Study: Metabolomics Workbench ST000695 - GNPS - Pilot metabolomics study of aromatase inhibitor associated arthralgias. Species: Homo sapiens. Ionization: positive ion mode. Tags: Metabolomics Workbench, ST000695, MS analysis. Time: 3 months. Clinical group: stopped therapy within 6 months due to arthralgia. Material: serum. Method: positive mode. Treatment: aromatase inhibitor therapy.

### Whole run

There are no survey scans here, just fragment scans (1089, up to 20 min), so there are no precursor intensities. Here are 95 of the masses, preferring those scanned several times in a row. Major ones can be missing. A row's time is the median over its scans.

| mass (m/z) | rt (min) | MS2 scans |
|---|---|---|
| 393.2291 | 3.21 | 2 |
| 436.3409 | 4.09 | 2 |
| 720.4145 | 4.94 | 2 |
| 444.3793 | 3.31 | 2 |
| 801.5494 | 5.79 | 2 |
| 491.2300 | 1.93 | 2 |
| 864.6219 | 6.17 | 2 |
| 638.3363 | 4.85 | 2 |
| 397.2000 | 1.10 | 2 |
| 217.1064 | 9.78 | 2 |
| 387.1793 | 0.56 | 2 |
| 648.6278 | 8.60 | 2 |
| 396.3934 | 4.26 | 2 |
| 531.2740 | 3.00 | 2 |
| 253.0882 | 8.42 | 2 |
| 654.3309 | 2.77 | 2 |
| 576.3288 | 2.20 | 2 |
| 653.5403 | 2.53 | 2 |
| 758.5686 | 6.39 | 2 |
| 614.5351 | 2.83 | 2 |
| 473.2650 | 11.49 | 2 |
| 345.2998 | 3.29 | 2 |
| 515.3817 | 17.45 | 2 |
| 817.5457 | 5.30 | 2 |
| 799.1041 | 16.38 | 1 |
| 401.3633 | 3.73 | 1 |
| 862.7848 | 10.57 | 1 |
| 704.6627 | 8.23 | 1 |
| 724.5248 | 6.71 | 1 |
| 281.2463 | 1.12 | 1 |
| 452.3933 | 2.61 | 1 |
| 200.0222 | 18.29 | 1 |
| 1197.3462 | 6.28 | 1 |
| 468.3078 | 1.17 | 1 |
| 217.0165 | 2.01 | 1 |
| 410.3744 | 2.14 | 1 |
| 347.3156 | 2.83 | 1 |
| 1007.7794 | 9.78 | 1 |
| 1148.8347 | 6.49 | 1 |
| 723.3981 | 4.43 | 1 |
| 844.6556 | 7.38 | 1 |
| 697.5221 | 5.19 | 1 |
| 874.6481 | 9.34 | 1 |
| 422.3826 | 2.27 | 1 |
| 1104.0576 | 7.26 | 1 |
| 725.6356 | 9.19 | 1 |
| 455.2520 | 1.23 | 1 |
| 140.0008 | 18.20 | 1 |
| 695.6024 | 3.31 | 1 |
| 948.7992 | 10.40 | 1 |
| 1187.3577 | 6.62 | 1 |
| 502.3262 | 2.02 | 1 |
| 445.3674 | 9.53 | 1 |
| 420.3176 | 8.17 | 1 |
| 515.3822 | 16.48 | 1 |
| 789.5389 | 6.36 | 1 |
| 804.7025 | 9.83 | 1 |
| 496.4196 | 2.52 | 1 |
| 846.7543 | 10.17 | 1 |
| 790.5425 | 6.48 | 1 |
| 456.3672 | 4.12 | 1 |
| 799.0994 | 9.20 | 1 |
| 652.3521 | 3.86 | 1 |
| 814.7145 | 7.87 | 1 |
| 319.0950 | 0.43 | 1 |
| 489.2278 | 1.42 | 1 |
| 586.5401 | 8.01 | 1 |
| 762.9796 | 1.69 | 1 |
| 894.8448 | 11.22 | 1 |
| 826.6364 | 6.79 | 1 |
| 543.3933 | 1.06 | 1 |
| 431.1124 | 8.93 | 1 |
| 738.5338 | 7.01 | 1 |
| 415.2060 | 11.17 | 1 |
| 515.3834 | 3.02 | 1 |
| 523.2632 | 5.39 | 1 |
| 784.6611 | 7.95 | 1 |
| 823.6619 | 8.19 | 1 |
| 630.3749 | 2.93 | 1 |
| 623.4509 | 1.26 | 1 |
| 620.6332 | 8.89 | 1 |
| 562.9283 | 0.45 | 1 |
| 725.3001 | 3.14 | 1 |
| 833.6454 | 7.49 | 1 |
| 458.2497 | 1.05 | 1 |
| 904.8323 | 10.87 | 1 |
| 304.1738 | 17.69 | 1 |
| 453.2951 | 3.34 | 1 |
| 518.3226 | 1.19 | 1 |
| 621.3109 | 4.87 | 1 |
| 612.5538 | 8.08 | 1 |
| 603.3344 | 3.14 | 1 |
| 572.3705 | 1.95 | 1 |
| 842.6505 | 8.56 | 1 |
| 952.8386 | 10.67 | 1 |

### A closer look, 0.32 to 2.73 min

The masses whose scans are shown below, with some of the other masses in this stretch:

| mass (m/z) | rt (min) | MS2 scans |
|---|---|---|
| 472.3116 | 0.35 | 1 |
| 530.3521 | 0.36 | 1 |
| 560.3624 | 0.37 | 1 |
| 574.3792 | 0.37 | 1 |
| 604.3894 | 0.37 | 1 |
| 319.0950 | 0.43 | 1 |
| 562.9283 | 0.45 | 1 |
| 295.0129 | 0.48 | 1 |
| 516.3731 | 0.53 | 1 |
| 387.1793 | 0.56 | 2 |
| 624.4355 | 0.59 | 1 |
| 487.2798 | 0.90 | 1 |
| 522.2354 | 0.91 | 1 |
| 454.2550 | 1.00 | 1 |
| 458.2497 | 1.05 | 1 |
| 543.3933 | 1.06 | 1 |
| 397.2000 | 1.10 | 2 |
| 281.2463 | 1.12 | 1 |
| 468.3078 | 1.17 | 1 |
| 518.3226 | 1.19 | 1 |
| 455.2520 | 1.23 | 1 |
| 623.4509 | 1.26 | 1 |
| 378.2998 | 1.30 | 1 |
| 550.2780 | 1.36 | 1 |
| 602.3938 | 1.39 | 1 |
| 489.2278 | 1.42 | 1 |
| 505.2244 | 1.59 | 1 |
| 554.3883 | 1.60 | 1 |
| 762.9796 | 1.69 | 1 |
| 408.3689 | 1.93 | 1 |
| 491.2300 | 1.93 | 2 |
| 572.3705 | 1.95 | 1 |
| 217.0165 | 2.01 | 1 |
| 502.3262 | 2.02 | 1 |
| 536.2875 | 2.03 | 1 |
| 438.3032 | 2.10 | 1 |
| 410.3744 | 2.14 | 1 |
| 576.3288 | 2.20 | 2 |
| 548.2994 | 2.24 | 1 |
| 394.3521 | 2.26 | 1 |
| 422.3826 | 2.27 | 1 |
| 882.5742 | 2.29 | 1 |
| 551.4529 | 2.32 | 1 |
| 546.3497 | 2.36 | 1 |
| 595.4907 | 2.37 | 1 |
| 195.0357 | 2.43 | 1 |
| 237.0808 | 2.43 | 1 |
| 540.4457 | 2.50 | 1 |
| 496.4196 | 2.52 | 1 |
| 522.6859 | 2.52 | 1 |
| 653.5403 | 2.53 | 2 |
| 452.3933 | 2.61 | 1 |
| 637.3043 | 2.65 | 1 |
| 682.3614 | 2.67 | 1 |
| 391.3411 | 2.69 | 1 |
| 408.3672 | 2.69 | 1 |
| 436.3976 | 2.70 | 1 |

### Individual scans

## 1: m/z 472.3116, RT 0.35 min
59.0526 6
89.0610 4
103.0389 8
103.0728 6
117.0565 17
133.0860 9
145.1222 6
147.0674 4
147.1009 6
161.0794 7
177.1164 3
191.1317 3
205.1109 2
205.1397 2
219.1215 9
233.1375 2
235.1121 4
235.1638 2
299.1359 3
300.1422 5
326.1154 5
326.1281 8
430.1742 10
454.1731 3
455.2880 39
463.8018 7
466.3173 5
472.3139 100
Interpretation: Ion formula probably C21H46NO10+. The call may need more than this one scan.
Peak formulas, by exact mass: 472.3139: precursor | 455.2880: C21H43O10+ (loss of NH3) | 299.1359: C11H23O9+ | 235.1121: C17H15O+ | 233.1375: C11H21O5+ | 219.1215: C10H19O5+ | 147.1009: C7H15O3+ | 145.1222: C8H17O2+ | 133.0860: C6H13O3+ | 103.0389: C4H7O3+ | 89.0610: C4H9O2+

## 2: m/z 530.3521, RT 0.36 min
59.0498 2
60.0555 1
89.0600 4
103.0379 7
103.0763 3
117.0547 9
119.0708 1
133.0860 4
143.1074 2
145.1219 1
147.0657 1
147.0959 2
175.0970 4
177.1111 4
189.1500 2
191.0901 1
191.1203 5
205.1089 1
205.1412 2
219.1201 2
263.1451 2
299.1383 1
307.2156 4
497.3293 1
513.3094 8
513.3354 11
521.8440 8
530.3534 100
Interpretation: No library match. Formula: undetermined. Low-mass fragments fit 119.0708 C5H11O3+, 117.0547 C5H9O3+, 103.0763 C5H11O2+, 103.0379 C4H7O3+, 89.0600 C4H9O2+, 59.0498 C3H7O+. Often a marker: 89.0600 (polyethylene glycol unit); isomers are possible.

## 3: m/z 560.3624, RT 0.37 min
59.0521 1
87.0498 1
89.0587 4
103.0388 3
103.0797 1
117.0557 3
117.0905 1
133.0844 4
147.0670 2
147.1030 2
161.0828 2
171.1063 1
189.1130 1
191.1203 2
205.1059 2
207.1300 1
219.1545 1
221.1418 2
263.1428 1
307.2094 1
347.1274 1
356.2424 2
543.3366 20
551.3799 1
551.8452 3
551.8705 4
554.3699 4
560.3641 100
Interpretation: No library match. Formula: undetermined. Neutral losses: NH3 to 543.3366. Low-mass fragments fit 103.0388 C4H7O3+, 89.0587 C4H9O2+. Often a marker: 89.0587 (polyethylene glycol unit); isomers are possible.

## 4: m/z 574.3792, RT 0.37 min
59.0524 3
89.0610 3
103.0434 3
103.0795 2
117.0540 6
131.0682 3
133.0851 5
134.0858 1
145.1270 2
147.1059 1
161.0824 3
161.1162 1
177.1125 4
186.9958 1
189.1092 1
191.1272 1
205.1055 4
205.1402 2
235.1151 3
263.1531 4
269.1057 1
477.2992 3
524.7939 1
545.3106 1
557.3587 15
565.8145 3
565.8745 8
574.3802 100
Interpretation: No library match. Formula: undetermined. Low-mass fragments fit 117.0540 C5H9O3+, 89.0610 C4H9O2+. Often a marker: 89.0610 (polyethylene glycol unit); isomers are possible.

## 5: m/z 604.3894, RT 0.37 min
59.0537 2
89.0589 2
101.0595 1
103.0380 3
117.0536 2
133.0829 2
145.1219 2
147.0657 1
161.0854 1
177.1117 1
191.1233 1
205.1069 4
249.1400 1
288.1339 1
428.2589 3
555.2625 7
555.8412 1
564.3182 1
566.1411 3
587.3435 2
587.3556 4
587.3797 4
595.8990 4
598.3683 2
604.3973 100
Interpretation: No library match. Formula: undetermined. Low-mass fragments fit 117.0536 C5H9O3+, 103.0380 C4H7O3+, 89.0589 C4H9O2+. Often a marker: 89.0589 (polyethylene glycol unit); isomers are possible.

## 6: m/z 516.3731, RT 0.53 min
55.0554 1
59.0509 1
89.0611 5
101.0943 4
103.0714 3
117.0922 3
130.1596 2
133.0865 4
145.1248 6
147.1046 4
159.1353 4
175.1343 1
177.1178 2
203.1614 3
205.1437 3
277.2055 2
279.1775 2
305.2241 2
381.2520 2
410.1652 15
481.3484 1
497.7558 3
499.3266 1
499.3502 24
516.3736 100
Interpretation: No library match. Formula: undetermined. Neutral losses: NH3 to 499.3502. Low-mass fragments fit 130.1596 C8H20N+, 117.0922 C6H13O2+, 89.0611 C4H9O2+. Often a marker: 89.0611 (polyethylene glycol unit); isomers are possible.

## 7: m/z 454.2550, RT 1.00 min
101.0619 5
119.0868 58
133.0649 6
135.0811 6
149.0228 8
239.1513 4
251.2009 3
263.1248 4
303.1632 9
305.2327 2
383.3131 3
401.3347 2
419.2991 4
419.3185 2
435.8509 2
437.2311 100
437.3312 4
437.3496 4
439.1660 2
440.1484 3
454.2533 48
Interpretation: Ion formula probably C27H36NO5+.
Peak formulas, by exact mass: 437.2311: C27H33O5+ (loss of NH3) | 149.0228: C8H5O3+ | 135.0811: C9H11O+ | 133.0649: C9H9O+ | 119.0868: C9H11+

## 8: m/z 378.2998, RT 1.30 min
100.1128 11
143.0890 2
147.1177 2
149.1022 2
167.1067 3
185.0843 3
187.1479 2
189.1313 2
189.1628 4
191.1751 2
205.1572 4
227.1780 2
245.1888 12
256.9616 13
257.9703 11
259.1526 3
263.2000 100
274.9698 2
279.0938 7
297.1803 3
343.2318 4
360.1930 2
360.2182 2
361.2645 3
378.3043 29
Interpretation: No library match. Ranked ion formulas (unconfirmed): C23H40NO3+ 0.61. Top candidate: [M+H]+ of C23H39NO3. Under C23H40NO3+: assigned ions: 263.2000 C17H27O2+, 245.1888 C17H25O+, 205.1572 C14H21O+, 100.1128 C6H14N+.

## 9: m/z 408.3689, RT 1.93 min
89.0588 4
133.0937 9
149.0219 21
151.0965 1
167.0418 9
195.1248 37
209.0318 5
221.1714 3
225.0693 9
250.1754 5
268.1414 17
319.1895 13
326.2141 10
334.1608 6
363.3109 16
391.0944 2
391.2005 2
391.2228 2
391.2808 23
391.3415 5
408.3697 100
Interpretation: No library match. Formula: undetermined. Neutral losses: NH3 to 391.3415, C2H7N to 363.3109. Low-mass fragments fit 89.0588 C4H9O2+.

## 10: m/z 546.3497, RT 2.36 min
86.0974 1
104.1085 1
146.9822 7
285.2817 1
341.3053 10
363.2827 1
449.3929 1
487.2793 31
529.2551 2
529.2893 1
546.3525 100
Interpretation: Likely the lipid LPC 18:0 (C26H54NO7P, [M+Na]+).
Peak formulas, by exact mass: 546.3525: precursor | 487.2793: C23H45NaO7P+ (loss of C3H9N) | 341.3053: C21H41O3+ | 146.9822: C2H5NaO4P+

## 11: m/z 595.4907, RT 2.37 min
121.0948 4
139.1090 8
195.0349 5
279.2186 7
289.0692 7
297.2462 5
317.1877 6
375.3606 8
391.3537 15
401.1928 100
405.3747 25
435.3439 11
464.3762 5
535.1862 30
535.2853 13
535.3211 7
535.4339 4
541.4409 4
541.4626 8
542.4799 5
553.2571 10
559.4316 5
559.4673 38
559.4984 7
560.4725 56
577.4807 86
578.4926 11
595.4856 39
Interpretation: Ion C36H67O6+, likely [M+H]+ of C36H66O6; structure open.

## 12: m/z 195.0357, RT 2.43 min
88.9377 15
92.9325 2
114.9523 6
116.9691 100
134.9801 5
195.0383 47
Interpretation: Reads as inorganic or metal-containing ion.

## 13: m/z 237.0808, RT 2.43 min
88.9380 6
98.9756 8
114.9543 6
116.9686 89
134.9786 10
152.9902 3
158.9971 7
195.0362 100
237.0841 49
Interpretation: Reads as inorganic or metal-containing ion.

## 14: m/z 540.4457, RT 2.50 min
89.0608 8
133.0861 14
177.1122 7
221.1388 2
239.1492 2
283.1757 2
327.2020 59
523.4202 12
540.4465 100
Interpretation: Ion C28H62NO8+, likely [M+NH4]+ of C28H58O8; structure open.
Structure candidates for C28H58O8 [M+NH4]+, most likely first: CCCCCCCCCCCCCCOCCOCCOCCOCCOCCOCCOCCO, p=0.26 | CCCCCCCCCCCCC(C)OCCOCCOCCOCCOCCOCCOCCO (in silico), p=0.06 | none of these, p=0.68
Peak formulas, by exact mass: 540.4465: precursor | 523.4202: C28H59O8+ (loss of NH3) | 327.2020: C14H31O8+

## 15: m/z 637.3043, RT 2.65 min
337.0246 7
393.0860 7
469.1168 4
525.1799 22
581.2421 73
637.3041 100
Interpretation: Ion formula probably C33H51O8P2+. Another ion of the same compound would help confirm this.
Peak formulas, by exact mass: 637.3041: precursor | 581.2421: C29H43O8P2+ (loss of C4H8) | 525.1799: C25H35O8P2+ | 469.1168: C21H27O8P2+ | 393.0860: C15H23O8P2+

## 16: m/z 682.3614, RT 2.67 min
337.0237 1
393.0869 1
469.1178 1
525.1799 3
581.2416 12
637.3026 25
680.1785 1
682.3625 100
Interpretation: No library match. Ranked ion formulas (unconfirmed): C31H56NO15+ 0.23. Neutral losses: C2H7N to 637.3026.

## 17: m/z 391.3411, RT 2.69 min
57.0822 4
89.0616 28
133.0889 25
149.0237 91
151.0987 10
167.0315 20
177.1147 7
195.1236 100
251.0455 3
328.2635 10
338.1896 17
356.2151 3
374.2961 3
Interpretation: Ion formula probably C22H47O5+. This scan alone may not settle the call.

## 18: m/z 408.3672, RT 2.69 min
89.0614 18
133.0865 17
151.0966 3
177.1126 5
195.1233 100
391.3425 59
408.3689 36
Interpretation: Tentatively 2-[2-[2-(2-tetradecoxyethoxy)ethoxy]ethoxy]ethanol, CCCCCCCCCCCCCCOCCOCCOCCOCCO or a related isomer (C22H46O5, [M+NH4]+). Likely class: Organooxygen compounds.
Peak formulas, by exact mass: 408.3689: precursor | 391.3425: C22H47O5+ (loss of NH3) | 195.1233: C8H19O5+

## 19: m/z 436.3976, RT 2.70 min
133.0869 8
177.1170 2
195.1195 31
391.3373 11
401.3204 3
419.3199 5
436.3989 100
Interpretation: Ion formula probably C24H54NO5+. This scan alone may not settle the call.

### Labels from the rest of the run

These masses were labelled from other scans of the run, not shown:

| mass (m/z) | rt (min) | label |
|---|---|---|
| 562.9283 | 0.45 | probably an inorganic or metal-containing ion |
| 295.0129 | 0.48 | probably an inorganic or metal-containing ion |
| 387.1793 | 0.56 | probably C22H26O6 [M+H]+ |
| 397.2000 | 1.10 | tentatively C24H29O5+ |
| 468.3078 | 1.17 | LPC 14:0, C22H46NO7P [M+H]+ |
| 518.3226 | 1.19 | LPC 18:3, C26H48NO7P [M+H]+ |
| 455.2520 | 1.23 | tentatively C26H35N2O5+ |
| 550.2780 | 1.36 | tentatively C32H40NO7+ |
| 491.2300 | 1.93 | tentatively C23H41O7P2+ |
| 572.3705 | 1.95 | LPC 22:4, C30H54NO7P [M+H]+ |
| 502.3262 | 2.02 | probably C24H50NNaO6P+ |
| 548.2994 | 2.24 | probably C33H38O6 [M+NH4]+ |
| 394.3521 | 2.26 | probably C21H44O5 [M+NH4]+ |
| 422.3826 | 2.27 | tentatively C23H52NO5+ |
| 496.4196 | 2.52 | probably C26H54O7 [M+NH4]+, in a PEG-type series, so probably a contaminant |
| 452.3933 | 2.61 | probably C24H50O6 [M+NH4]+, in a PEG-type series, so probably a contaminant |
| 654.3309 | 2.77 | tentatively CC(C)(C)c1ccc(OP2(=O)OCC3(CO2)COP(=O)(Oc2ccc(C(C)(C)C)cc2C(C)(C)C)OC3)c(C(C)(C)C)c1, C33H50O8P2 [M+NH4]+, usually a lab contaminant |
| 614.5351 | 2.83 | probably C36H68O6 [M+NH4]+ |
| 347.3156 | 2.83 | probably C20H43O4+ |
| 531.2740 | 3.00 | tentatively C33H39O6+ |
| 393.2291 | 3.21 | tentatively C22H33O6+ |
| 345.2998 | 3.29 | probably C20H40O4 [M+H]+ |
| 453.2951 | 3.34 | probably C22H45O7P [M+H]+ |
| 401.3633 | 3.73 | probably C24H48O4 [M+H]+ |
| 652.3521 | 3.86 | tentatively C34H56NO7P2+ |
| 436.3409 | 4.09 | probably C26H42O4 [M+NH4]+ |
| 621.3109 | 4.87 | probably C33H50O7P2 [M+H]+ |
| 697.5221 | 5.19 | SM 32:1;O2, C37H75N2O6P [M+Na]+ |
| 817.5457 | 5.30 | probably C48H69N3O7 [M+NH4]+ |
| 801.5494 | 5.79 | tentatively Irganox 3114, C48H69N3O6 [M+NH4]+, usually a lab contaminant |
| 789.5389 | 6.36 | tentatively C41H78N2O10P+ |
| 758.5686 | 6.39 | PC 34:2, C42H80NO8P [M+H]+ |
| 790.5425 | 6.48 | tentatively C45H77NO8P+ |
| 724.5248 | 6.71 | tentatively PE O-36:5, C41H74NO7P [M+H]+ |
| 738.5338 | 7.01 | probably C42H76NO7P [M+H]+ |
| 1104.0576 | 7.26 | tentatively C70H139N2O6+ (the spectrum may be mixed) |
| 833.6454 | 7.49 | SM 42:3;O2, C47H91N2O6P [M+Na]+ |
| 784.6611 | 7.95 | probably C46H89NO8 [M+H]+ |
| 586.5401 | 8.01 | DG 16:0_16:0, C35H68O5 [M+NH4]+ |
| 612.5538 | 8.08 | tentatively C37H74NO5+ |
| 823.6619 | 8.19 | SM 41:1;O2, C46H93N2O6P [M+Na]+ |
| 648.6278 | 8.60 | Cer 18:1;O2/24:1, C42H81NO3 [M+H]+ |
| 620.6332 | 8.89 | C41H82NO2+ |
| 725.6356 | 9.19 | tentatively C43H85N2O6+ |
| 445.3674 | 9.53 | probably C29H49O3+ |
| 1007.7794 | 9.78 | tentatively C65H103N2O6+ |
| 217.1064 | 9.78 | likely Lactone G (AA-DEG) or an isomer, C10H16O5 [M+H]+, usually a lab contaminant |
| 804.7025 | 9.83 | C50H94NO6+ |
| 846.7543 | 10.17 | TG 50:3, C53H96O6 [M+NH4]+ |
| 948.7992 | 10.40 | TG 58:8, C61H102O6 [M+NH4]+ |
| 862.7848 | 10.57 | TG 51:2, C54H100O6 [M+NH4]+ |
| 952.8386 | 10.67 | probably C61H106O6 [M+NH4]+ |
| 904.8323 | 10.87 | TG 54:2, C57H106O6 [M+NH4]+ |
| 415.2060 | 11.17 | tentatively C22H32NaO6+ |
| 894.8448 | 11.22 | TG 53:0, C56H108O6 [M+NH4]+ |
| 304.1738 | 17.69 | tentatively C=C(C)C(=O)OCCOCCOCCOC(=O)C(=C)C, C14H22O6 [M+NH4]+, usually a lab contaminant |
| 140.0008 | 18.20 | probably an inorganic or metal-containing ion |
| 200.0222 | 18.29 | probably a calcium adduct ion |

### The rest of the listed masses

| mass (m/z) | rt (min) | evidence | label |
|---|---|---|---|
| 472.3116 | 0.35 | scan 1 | tentatively C21H46NO10+, in a PEG-type series, so probably a contaminant |
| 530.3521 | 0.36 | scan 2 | not assigned |
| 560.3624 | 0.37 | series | likely an ethoxylated polymer, one of a series 44.026 Da apart in neutral mass |
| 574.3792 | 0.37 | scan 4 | not assigned |
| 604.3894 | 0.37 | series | likely an ethoxylated polymer, one of a series 44.026 Da apart in neutral mass |
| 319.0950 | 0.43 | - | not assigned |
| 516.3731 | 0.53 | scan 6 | not assigned |
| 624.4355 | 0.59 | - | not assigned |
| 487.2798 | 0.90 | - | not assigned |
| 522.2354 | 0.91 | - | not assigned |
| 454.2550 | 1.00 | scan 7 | tentatively C27H36NO5+ |
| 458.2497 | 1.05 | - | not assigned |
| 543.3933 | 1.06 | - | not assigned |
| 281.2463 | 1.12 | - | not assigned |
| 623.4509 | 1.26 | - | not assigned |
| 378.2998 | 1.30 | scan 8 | not assigned |
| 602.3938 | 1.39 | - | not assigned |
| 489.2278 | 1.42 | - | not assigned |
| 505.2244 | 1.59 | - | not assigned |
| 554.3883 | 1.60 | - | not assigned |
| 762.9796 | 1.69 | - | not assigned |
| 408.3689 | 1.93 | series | likely an ethoxylated polymer, one of a series 44.026 Da apart in neutral mass |
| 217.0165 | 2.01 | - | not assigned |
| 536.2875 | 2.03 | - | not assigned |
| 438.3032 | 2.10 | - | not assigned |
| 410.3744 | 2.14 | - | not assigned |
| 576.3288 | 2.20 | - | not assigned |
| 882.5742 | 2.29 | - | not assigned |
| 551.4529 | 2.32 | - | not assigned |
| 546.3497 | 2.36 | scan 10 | likely LPC 18:0, C26H54NO7P [M+Na]+ |
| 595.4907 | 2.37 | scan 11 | probably C36H66O6 [M+H]+ |
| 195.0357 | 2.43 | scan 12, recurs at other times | probably an inorganic or metal-containing ion (perhaps background, or a peak's tail) |
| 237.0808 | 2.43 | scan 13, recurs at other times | probably an inorganic or metal-containing ion (perhaps background, or a peak's tail) |
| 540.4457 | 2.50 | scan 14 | probably C28H58O8 [M+NH4]+, in a PEG-type series, so probably a contaminant |
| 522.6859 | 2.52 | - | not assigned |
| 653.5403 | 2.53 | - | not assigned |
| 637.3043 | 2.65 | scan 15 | tentatively C33H51O8P2+ |
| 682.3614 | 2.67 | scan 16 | not assigned |
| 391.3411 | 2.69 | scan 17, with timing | probably [M+H]+ of the molecule that gives 408.3672 (C22H46O5), usually a lab contaminant |
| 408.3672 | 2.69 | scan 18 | tentatively 2-[2-[2-(2-tetradecoxyethoxy)ethoxy]ethoxy]ethanol or an isomer, C22H46O5 [M+NH4]+, usually a lab contaminant |
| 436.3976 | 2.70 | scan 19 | tentatively C24H54NO5+ |
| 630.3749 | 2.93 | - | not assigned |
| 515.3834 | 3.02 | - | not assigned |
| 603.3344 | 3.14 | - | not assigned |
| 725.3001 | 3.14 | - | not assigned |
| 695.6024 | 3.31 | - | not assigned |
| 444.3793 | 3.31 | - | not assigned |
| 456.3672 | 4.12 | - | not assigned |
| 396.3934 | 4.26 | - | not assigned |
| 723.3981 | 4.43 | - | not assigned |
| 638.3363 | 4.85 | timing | probably [M+NH4]+ of the molecule that gives 621.3109 (C33H50O7P2) |
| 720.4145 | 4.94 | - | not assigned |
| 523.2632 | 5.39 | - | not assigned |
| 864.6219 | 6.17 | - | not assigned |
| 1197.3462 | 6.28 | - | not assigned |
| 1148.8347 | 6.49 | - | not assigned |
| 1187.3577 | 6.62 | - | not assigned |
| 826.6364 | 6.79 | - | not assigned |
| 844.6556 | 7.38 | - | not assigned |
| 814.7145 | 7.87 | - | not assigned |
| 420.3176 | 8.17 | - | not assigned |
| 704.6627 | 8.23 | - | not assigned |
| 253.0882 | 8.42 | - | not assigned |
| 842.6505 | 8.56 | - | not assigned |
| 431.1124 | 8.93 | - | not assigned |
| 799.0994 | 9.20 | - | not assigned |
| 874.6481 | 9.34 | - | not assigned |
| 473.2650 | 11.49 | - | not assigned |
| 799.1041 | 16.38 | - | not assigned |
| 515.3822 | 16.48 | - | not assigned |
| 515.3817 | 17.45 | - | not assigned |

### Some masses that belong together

- At 2.69 min, 2 masses probably come from one molecule, tentatively 2-[2-[2-(2-tetradecoxyethoxy)ethoxy]ethoxy]ethanol or an isomer (C22H46O5), usually a lab contaminant: 408.3672 [M+NH4]+ and 391.3411 [M+H]+.
- At 4.87 min, 2 masses probably come from one molecule, C33H50O7P2: 621.3109 [M+H]+ and 638.3363 [M+NH4]+.